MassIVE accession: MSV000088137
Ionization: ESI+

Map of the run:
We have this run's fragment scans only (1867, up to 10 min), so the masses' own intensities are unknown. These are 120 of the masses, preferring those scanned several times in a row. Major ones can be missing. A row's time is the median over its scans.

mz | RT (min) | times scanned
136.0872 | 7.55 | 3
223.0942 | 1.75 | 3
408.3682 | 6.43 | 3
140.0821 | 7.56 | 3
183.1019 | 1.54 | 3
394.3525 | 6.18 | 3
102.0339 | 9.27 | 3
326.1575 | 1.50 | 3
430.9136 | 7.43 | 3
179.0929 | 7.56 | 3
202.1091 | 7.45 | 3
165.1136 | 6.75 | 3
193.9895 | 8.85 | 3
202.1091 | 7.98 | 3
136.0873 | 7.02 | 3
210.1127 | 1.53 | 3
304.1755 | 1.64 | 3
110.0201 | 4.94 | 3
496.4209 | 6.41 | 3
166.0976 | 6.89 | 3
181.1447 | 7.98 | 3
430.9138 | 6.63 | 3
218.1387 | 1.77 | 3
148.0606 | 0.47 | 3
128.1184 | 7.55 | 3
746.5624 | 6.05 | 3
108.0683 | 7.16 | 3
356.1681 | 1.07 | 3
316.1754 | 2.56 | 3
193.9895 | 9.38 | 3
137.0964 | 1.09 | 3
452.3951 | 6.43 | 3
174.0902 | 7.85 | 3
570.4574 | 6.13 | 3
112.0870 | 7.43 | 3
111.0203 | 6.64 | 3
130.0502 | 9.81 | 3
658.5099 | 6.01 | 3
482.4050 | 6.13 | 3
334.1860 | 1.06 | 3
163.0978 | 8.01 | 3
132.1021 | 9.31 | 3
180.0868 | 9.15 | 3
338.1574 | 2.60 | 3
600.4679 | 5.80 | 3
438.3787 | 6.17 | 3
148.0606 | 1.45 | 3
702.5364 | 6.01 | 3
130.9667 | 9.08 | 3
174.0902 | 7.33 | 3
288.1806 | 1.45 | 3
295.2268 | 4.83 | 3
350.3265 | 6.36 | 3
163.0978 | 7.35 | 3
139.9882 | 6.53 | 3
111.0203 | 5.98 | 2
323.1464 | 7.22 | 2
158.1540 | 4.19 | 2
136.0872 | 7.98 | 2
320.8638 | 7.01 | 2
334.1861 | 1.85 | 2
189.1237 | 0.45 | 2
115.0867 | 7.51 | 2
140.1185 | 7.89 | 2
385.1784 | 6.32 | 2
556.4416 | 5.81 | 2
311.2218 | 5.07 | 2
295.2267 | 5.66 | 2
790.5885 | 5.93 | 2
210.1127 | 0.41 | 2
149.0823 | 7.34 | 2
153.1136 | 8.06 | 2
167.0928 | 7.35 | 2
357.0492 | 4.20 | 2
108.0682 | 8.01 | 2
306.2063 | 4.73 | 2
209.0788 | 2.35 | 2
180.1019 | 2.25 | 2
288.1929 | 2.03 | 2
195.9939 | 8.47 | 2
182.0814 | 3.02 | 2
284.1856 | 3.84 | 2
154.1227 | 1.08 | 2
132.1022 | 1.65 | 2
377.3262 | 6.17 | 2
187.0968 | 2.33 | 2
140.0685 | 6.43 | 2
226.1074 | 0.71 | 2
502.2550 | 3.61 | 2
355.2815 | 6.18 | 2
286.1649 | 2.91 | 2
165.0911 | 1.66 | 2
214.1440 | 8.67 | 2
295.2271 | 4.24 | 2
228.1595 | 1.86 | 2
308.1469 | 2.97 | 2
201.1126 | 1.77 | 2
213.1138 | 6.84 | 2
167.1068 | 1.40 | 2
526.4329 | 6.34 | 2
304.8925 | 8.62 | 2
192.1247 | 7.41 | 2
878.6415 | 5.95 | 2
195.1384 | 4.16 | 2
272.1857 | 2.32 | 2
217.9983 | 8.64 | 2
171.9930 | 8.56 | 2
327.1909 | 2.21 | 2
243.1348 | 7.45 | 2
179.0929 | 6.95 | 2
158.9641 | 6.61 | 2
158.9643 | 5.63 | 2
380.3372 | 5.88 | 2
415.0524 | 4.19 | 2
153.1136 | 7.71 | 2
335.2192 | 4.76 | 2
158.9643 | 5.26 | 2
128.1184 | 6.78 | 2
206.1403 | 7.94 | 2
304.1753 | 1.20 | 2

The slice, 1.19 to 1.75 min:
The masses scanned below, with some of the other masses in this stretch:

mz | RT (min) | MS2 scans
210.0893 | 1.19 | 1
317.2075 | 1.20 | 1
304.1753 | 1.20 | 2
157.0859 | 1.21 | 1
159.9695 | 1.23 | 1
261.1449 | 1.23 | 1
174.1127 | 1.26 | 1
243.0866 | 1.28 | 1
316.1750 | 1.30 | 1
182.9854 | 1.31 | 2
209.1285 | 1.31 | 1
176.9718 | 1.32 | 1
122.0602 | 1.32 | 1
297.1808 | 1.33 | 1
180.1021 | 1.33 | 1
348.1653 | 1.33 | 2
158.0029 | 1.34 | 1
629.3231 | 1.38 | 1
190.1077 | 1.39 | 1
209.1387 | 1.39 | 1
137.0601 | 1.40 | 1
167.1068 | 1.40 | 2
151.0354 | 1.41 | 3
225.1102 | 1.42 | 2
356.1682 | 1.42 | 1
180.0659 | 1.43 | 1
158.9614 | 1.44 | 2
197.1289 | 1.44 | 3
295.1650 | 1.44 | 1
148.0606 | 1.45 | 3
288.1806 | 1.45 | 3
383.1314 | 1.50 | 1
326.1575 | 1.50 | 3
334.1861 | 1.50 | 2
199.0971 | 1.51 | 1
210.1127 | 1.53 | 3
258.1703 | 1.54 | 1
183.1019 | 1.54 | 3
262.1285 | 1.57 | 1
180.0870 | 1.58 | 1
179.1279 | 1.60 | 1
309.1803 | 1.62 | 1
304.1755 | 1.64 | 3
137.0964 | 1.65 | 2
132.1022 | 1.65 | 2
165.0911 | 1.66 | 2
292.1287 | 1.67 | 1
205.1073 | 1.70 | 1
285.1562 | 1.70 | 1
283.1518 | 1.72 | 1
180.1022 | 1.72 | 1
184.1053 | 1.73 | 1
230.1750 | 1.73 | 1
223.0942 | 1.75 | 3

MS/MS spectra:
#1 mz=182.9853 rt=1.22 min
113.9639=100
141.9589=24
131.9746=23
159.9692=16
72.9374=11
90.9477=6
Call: Reads as inorganic or metal-containing ion. Estimated probability 0.80.

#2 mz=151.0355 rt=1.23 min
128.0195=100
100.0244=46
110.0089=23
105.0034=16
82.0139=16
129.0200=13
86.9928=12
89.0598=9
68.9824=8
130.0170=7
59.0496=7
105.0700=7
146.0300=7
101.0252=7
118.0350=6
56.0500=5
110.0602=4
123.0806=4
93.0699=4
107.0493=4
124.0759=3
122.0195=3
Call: Reads as magnesium adduct ion (MgC5H7N2O2+). Estimated probability 0.79.

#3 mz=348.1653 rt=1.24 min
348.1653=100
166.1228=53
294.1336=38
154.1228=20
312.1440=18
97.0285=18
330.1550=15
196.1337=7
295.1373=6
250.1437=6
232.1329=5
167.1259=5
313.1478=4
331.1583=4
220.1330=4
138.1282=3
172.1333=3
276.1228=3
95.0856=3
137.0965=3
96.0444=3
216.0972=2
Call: The ion is C15H26NO8+. Estimated probability 0.98.
Peak formulas, by exact mass: 95.0856: C7H11+; 96.0444: C5H6NO+; 97.0285: C5H5O2+; 137.0965: C9H13O+; 138.1282: C9H16N+; 154.1228: C9H16NO+; 166.1228: C10H16NO+; 172.1333: C9H18NO2+; 196.1337: C11H18NO2+; 220.1330: C13H18NO2+; 232.1329: C14H18NO2+; 250.1437: C14H20NO3+; 276.1228: C15H18NO4+; 294.1336: C15H20NO5+ loss of 3 H2O; 312.1440: C15H22NO6+ loss of 2 H2O; 330.1550: C15H24NO7+ loss of H2O; 348.1653: C15H26NO8+ (precursor)

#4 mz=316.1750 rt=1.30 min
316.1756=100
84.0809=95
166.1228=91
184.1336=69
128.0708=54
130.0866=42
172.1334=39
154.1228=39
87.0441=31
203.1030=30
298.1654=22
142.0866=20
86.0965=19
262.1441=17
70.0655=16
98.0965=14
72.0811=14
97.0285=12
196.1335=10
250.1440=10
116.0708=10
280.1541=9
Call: Ion formula probably C15H26NO6+. Another ion of the same compound would help confirm this. Estimated probability 0.74.
Peak formulas, by exact mass: 70.0655: C4H8N+; 72.0811: C4H10N+; 84.0809: C5H10N+; 86.0965: C5H12N+; 87.0441: C4H7O2+; 97.0285: C5H5O2+; 98.0965: C6H12N+; 116.0708: C5H10NO2+; 128.0708: C6H10NO2+; 130.0866: C6H12NO2+; 142.0866: C7H12NO2+; 154.1228: C9H16NO+; 166.1228: C10H16NO+; 172.1334: C9H18NO2+; 184.1336: C10H18NO2+; 196.1335: C11H18NO2+; 250.1440: C14H20NO3+; 262.1441: C15H20NO3+ loss of 3 H2O; 280.1541: C15H22NO4+ loss of 2 H2O; 298.1654: C15H24NO5+ loss of H2O; 316.1756: C15H26NO6+ (precursor)

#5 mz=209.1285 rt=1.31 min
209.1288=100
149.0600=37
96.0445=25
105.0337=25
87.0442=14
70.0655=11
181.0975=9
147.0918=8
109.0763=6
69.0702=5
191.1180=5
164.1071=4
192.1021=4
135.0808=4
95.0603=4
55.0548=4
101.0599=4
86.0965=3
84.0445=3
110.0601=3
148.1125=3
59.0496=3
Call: Ion formula probably C11H17N2O2+. Estimated probability 0.85.
Peak formulas, by exact mass: 55.0548: C4H7+; 59.0496: C3H7O+; 69.0702: C5H9+; 70.0655: C4H8N+; 84.0445: C4H6NO+; 86.0965: C5H12N+; 87.0442: C4H7O2+; 95.0603: C5H7N2+; 96.0445: C5H6NO+; 101.0599: C5H9O2+; 105.0337: C7H5O+; 109.0763: C6H9N2+; 110.0601: C6H8NO+ loss of C5H9NO; 135.0808: C9H11O+ loss of C2H6N2O; 147.0918: C9H11N2+ loss of C2H6O2; 148.1125: C10H14N+ loss of CH3NO2; 149.0600: C9H9O2+ loss of C2H8N2; 164.1071: C10H14NO+ loss of CH3NO; 181.0975: C9H13N2O2+ loss of C2H4; 191.1180: C11H15N2O+ loss of H2O; 192.1021: C11H14NO2+ loss of NH3; 209.1288: C11H17N2O2+ (precursor)

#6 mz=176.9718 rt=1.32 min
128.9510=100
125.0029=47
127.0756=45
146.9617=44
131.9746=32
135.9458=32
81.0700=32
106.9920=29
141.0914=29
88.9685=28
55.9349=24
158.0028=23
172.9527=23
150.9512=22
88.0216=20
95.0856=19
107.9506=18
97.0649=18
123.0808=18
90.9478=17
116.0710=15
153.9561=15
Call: Reads as iron adduct ion (FeC3H7NO4+). A better scan would help confirm this. Estimated probability 0.93.

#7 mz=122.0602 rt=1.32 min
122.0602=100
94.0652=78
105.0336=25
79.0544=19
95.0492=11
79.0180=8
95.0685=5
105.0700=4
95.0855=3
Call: The ion is C7H8NO+. Estimated probability 1.00.
Peak formulas, by exact mass: 79.0180: C5H3O+ loss of C2H5N; 79.0544: C6H7+ loss of HNCO; 94.0652: C6H8N+ loss of CO; 95.0492: C6H7O+ loss of HCN; 105.0336: C7H5O+ loss of NH3; 122.0602: C7H8NO+ (precursor)

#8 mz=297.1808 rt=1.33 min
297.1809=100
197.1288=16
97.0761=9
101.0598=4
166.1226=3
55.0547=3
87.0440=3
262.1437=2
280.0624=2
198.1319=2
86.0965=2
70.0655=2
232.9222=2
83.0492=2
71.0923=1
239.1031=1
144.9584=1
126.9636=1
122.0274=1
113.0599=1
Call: Ion formula probably C15H25N2O4+. Estimated probability 0.81.
Peak formulas, by exact mass: 55.0547: C4H7+; 70.0655: C4H8N+; 83.0492: C5H7O+; 86.0965: C5H12N+; 87.0440: C4H7O2+; 97.0761: C5H9N2+; 101.0598: C5H9O2+; 113.0599: C6H9O2+; 166.1226: C10H16NO+; 197.1288: C10H17N2O2+; 239.1031: C11H15N2O4+ loss of C4H10; 262.1437: C15H20NO3+ loss of H2O + NH3; 297.1809: C15H25N2O4+ (precursor)

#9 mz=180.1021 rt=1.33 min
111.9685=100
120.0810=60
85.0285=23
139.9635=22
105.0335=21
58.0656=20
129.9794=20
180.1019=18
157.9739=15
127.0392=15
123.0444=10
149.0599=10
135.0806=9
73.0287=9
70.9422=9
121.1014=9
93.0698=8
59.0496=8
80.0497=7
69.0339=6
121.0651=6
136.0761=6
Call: Ion C10H14NO2+, likely [M+H]+ of C10H13NO2; structure open. Much of the strong signal is not assigned to this ion.

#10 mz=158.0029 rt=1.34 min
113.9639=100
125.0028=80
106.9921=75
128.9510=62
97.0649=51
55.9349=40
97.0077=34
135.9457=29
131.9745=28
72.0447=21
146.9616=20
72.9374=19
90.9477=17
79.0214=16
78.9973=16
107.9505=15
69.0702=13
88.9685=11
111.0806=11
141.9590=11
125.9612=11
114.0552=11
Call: Reads as iron adduct ion (FeC5H10O2+). Estimated probability 0.97.

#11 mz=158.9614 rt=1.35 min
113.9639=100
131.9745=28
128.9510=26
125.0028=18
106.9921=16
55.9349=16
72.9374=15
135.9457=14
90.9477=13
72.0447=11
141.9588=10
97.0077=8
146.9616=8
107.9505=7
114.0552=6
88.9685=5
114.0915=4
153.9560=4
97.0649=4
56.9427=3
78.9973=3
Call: Reads as salt cluster ion. Estimated probability 0.80.

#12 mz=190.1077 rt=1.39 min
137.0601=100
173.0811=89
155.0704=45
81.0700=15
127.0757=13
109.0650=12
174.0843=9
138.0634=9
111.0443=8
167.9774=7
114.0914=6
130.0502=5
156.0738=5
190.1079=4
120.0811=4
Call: The ion is C8H16NO4+. Estimated probability 1.00.
Peak formulas, by exact mass: 81.0700: C6H9+; 109.0650: C7H9O+; 111.0443: C6H7O2+; 127.0757: C7H11O2+ loss of CH5NO2; 137.0601: C8H9O2+ loss of 2 H2O + NH3; 155.0704: C8H11O3+ loss of H2O + NH3; 173.0811: C8H13O4+ loss of NH3; 190.1079: C8H16NO4+ (precursor)

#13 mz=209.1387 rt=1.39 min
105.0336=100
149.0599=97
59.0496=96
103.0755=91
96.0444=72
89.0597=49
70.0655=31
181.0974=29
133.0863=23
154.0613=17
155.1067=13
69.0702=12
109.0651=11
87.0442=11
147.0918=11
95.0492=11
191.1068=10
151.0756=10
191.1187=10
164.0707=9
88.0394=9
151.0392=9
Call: Precursor loses 3 H2O to 155.1067. Low-mass fragments fit 147.0918 C9H11N2+, 133.0863 C6H13O3+, 103.0755 C5H11O2+, 96.0444 C5H6NO+, 89.0597 C4H9O2+, 70.0655 C4H8N+, 59.0496 C3H7O+. Often a marker: 133.0863 (polyethylene glycol unit), 89.0597 (polyethylene glycol unit), 70.0655 (proline immonium); isomers are possible.

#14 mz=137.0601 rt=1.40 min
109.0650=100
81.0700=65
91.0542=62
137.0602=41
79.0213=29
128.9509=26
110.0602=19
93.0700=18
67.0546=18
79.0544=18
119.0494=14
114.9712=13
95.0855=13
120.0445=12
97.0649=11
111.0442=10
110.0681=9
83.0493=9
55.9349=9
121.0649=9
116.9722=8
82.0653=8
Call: The ion is C8H9O2+. Estimated probability 1.00.
Peak formulas, by exact mass: 67.0546: C5H7+ loss of C3H2O2; 79.0544: C6H7+ loss of C2H2O2; 81.0700: C6H9+ loss of C2O2; 83.0493: C5H7O+ loss of C3H2O; 91.0542: C7H7+ loss of CH2O2; 93.0700: C7H9+ loss of CO2; 109.0650: C7H9O+ loss of CO; 111.0442: C6H7O2+ loss of C2H2; 119.0494: C8H7O+ loss of H2O; 137.0602: C8H9O2+ (precursor)

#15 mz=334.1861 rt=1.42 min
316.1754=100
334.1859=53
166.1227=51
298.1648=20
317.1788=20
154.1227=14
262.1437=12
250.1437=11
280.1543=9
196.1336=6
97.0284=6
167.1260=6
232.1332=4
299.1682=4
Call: Ion C15H28NO7+, likely [M+H]+ of C15H27NO7; structure open. Estimated probability 0.92.
Peak formulas, by exact mass: 97.0284: C5H5O2+; 154.1227: C9H16NO+; 166.1227: C10H16NO+; 196.1336: C11H18NO2+; 232.1332: C14H18NO2+; 250.1437: C14H20NO3+; 262.1437: C15H20NO3+; 280.1543: C15H22NO4+ loss of 3 H2O; 298.1648: C15H24NO5+ loss of 2 H2O; 316.1754: C15H26NO6+ loss of H2O; 334.1859: C15H28NO7+ (precursor)

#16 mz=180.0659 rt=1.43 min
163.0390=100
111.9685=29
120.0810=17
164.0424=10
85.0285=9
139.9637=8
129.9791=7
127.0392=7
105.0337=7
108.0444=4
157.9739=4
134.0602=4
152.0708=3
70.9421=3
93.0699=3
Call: The ion is C9H10NO3+. Estimated probability 0.95.
Peak formulas, by exact mass: 85.0285: C4H5O2+ loss of C5H5NO; 105.0337: C7H5O+ loss of C2H5NO2; 108.0444: C6H6NO+ loss of C3H4O2; 127.0392: C6H7O3+ loss of C3H3N; 163.0390: C9H7O3+ loss of NH3
Ranked candidates for C9H9NO3 [M+H]+: methyl 2-carbamoylbenzoate, COC(=O)c1ccccc1C(N)=O (in silico), p=11%; none of these, p=89%

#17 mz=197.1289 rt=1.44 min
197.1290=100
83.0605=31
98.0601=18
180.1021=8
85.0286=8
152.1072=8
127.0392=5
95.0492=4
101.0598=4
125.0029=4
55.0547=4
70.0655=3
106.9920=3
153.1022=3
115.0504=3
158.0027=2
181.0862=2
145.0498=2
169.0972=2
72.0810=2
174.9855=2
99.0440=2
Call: Ion formula probably C10H17N2O2+. A better scan would help confirm this. Estimated probability 0.77.
Peak formulas, by exact mass: 55.0547: C4H7+; 70.0655: C4H8N+; 72.0810: C4H10N+; 83.0605: C4H7N2+; 85.0286: C4H5O2+; 95.0492: C6H7O+; 98.0601: C5H8NO+ loss of C5H9NO; 99.0440: C5H7O2+ loss of C5H10N2; 101.0598: C5H9O2+ loss of C5H8N2; 115.0504: C4H7N2O2+ loss of C6H10; 152.1072: C9H14NO+ loss of CH3NO; 153.1022: C8H13N2O+ loss of C2H4O; 169.0972: C8H13N2O2+ loss of C2H4; 180.1021: C10H14NO2+ loss of NH3; 197.1290: C10H17N2O2+ (precursor)

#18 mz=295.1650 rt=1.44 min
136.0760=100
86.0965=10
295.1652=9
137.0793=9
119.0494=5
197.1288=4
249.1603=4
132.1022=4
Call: H-Tyr-Leu-OH, CC(C)CC(NC(=O)C(N)Cc1ccc(O)cc1)C(=O)O or a close isomer (C15H22N2O4, [M+H]+). Estimated probability 0.93. Class: Carboxylic acids and derivatives.
Peak formulas, by exact mass: 86.0965: C5H12N+; 119.0494: C8H7O+; 136.0760: C8H10NO+; 197.1288: C10H17N2O2+ loss of C5H6O2; 295.1652: C15H23N2O4+ (precursor)
Ranked candidates for C15H22N2O4 [M+H]+: H-Tyr-Leu-OH, CC(C)CC(NC(=O)C(N)Cc1ccc(O)cc1)C(=O)O, p=34%; H-Tyr-Ile-OH, CCC(C)C(NC(=O)C(N)Cc1ccc(O)cc1)C(=O)O, p=9%; none of these, p=57%

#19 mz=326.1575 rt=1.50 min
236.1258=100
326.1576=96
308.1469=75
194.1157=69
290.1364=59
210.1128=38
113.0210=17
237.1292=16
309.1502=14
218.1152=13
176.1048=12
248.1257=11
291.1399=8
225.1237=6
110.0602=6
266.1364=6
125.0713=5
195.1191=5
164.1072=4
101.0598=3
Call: Ion C14H25NNaO6+, likely [M+Na]+ of C14H25NO6; structure open. Estimated probability 0.96.
Peak formulas, by exact mass: 110.0602: C6H8NO+; 113.0210: C3H6NaO3+; 176.1048: C9H15NNaO+; 194.1157: C9H17NNaO2+; 210.1128: C11H16NO3+; 218.1152: C11H17NNaO2+; 236.1258: C11H19NNaO3+ loss of C3H6O3; 248.1257: C12H19NNaO3+ loss of C2H6O3; 266.1364: C12H21NNaO4+ loss of C2H4O2; 308.1469: C14H23NNaO5+ loss of H2O; 326.1576: C14H25NNaO6+ (precursor)
Ranked candidates for C14H25NO6 [M+Na]+: CC(C)CC1CC(=O)N(CC2(O)OCC(O)C(O)C2O)C1, p=29%; none of these, p=71%

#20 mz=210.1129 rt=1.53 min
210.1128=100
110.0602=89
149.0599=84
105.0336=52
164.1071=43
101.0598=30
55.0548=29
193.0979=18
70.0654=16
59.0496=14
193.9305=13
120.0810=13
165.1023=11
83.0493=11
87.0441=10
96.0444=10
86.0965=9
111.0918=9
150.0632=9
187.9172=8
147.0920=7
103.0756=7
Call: The ion is C11H16NO3+. Estimated probability 0.93.
Peak formulas, by exact mass: 55.0548: C4H7+; 59.0496: C3H7O+; 70.0654: C4H8N+; 83.0493: C5H7O+; 86.0965: C5H12N+; 87.0441: C4H7O2+; 96.0444: C5H6NO+; 101.0598: C5H9O2+; 103.0756: C5H11O2+; 105.0336: C7H5O+; 110.0602: C6H8NO+; 120.0810: C8H10N+ loss of C3H6O3; 149.0599: C9H9O2+ loss of C2H7NO; 164.1071: C10H14NO+ loss of CH2O2; 210.1128: C11H16NO3+ (precursor)

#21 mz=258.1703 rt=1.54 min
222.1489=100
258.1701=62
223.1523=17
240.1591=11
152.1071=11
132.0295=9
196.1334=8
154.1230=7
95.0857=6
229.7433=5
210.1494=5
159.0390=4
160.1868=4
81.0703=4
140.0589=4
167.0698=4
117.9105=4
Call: The ion is C13H24NO4+. Estimated probability 0.99.
Peak formulas, by exact mass: 81.0703: C6H9+; 95.0857: C7H11+; 132.0295: C4H6NO4+; 152.1071: C9H14NO+; 154.1230: C9H16NO+; 196.1334: C11H18NO2+ loss of C2H6O2; 210.1494: C12H20NO2+ loss of CH4O2; 222.1489: C13H20NO2+ loss of 2 H2O; 240.1591: C13H22NO3+ loss of H2O; 258.1701: C13H24NO4+ (precursor)

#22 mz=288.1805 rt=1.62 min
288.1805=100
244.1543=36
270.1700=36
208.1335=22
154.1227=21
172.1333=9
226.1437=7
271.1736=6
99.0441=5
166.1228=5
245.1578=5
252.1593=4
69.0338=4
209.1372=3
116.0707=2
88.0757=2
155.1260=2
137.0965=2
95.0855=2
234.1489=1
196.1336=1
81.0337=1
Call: Ion C14H26NO5+, likely [M+H]+ of C14H25NO5; structure open. Estimated probability 0.96.
Peak formulas, by exact mass: 69.0338: C4H5O+; 88.0757: C4H10NO+; 95.0855: C7H11+; 99.0441: C5H7O2+; 116.0707: C5H10NO2+; 137.0965: C9H13O+; 154.1227: C9H16NO+; 166.1228: C10H16NO+; 172.1333: C9H18NO2+; 208.1335: C12H18NO2+; 226.1437: C12H20NO3+ loss of C2H6O2; 234.1489: C14H20NO2+ loss of 3 H2O; 244.1543: C12H22NO4+ loss of C2H4O; 252.1593: C14H22NO3+ loss of 2 H2O; 270.1700: C14H24NO4+ loss of H2O; 288.1805: C14H26NO5+ (precursor)

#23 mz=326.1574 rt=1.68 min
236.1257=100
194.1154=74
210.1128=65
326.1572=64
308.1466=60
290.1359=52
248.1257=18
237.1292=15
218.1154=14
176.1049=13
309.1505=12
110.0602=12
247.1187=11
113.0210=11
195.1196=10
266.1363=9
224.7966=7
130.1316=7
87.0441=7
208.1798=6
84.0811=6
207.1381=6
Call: Ion C14H25NNaO6+, likely [M+Na]+ of C14H25NO6; structure open. Estimated probability 0.94.
Peak formulas, by exact mass: 84.0811: C5H10N+; 87.0441: C4H7O2+; 110.0602: C6H8NO+; 113.0210: C3H6NaO3+; 176.1049: C9H15NNaO+; 194.1154: C9H17NNaO2+; 207.1381: C13H19O2+; 210.1128: C11H16NO3+; 218.1154: C11H17NNaO2+; 236.1257: C11H19NNaO3+ loss of C3H6O3; 247.1187: C11H19O6+ loss of C3H6NNa; 248.1257: C12H19NNaO3+ loss of C2H6O3; 266.1363: C12H21NNaO4+ loss of C2H4O2; 308.1466: C14H23NNaO5+ loss of H2O; 326.1572: C14H25NNaO6+ (precursor)
Ranked candidates for C14H25NO6 [M+Na]+: CC(C)CC1CC(=O)N(CC2(O)OCC(O)C(O)C2O)C1, p=29%; none of these, p=71%

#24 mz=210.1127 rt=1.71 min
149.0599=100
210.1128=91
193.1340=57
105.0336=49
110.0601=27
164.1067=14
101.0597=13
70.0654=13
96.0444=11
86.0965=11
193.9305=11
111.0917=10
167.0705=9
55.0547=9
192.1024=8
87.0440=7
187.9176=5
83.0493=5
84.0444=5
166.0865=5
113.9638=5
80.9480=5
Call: The ion is C11H16NO3+. Estimated probability 0.98.
Peak formulas, by exact mass: 55.0547: C4H7+; 70.0654: C4H8N+; 83.0493: C5H7O+; 84.0444: C4H6NO+; 86.0965: C5H12N+; 87.0440: C4H7O2+; 96.0444: C5H6NO+; 101.0597: C5H9O2+; 105.0336: C7H5O+; 110.0601: C6H8NO+; 149.0599: C9H9O2+ loss of C2H7NO; 164.1067: C10H14NO+ loss of CH2O2; 166.0865: C9H12NO2+ loss of C2H4O; 167.0705: C9H11O3+ loss of C2H5N; 192.1024: C11H14NO2+ loss of H2O; 210.1128: C11H16NO3+ (precursor)

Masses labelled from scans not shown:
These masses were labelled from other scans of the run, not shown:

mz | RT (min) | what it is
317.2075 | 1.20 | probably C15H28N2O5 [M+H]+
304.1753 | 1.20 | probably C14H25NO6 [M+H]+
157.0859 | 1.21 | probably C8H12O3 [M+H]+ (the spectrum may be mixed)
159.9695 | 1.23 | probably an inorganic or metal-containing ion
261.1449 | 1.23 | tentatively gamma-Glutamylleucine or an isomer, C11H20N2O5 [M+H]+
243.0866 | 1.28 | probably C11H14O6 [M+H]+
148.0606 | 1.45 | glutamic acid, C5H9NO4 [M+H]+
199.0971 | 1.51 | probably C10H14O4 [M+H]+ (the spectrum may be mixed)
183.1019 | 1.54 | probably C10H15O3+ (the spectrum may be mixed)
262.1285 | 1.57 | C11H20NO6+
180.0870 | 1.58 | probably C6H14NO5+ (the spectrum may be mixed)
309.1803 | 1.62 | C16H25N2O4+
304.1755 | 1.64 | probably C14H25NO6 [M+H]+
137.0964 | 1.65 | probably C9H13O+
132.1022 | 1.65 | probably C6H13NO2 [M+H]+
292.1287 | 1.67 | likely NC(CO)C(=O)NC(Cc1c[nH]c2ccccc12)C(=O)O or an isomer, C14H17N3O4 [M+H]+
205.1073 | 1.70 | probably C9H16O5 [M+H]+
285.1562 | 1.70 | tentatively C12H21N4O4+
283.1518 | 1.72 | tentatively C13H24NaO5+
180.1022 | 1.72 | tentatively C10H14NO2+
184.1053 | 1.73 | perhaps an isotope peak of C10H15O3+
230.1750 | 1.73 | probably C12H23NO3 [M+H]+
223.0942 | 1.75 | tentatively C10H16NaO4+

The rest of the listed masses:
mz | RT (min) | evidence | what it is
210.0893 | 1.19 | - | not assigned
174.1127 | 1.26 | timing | probably [M+NH4]+ of the molecule that gives 157.0859 (C8H12O3)
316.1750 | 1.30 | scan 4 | tentatively C15H26NO6+
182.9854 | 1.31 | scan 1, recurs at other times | probably an inorganic or metal-containing ion (perhaps background, or a peak's tail)
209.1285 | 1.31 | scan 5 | tentatively C11H17N2O2+
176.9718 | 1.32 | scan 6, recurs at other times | probably an iron adduct ion (perhaps background, or a peak's tail)
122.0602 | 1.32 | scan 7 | C7H8NO+
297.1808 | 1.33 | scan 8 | tentatively C15H25N2O4+
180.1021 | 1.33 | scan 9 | probably C10H13NO2 [M+H]+ (the spectrum may be mixed)
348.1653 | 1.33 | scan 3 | C15H26NO8+
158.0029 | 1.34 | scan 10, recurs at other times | probably an iron adduct ion (perhaps background, or a peak's tail)
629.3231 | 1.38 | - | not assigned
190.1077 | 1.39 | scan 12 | C8H16NO4+
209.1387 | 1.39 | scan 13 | not assigned
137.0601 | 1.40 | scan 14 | C8H9O2+
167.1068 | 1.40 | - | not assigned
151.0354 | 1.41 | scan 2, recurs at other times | probably a magnesium adduct ion (perhaps background, or a peak's tail)
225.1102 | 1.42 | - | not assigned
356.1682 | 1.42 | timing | probably [M+Na]+ of the molecule that gives 334.1861 (C15H27NO7)
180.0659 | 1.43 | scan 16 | C9H10NO3+
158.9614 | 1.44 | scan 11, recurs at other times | probably a salt cluster ion (perhaps background, or a peak's tail)
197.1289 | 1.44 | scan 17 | tentatively C10H17N2O2+
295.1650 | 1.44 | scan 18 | H-Tyr-Leu-OH or an isomer, C15H22N2O4 [M+H]+
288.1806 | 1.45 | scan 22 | probably C14H25NO5 [M+H]+
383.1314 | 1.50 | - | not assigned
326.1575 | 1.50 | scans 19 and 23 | probably C14H25NO6 [M+Na]+
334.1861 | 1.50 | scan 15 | probably C15H27NO7 [M+H]+
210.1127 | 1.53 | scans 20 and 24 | C11H16NO3+
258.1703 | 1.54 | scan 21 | C13H24NO4+
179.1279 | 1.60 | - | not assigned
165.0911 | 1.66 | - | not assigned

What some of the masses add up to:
- At 1.21 min, 2 masses probably come from one molecule, C8H12O3: 157.0859 [M+H]+ and 174.1127 [M+NH4]+.
- At 1.50 min, 2 masses probably come from one molecule, C15H27NO7: 334.1861 [M+H]+ and 356.1682 [M+Na]+.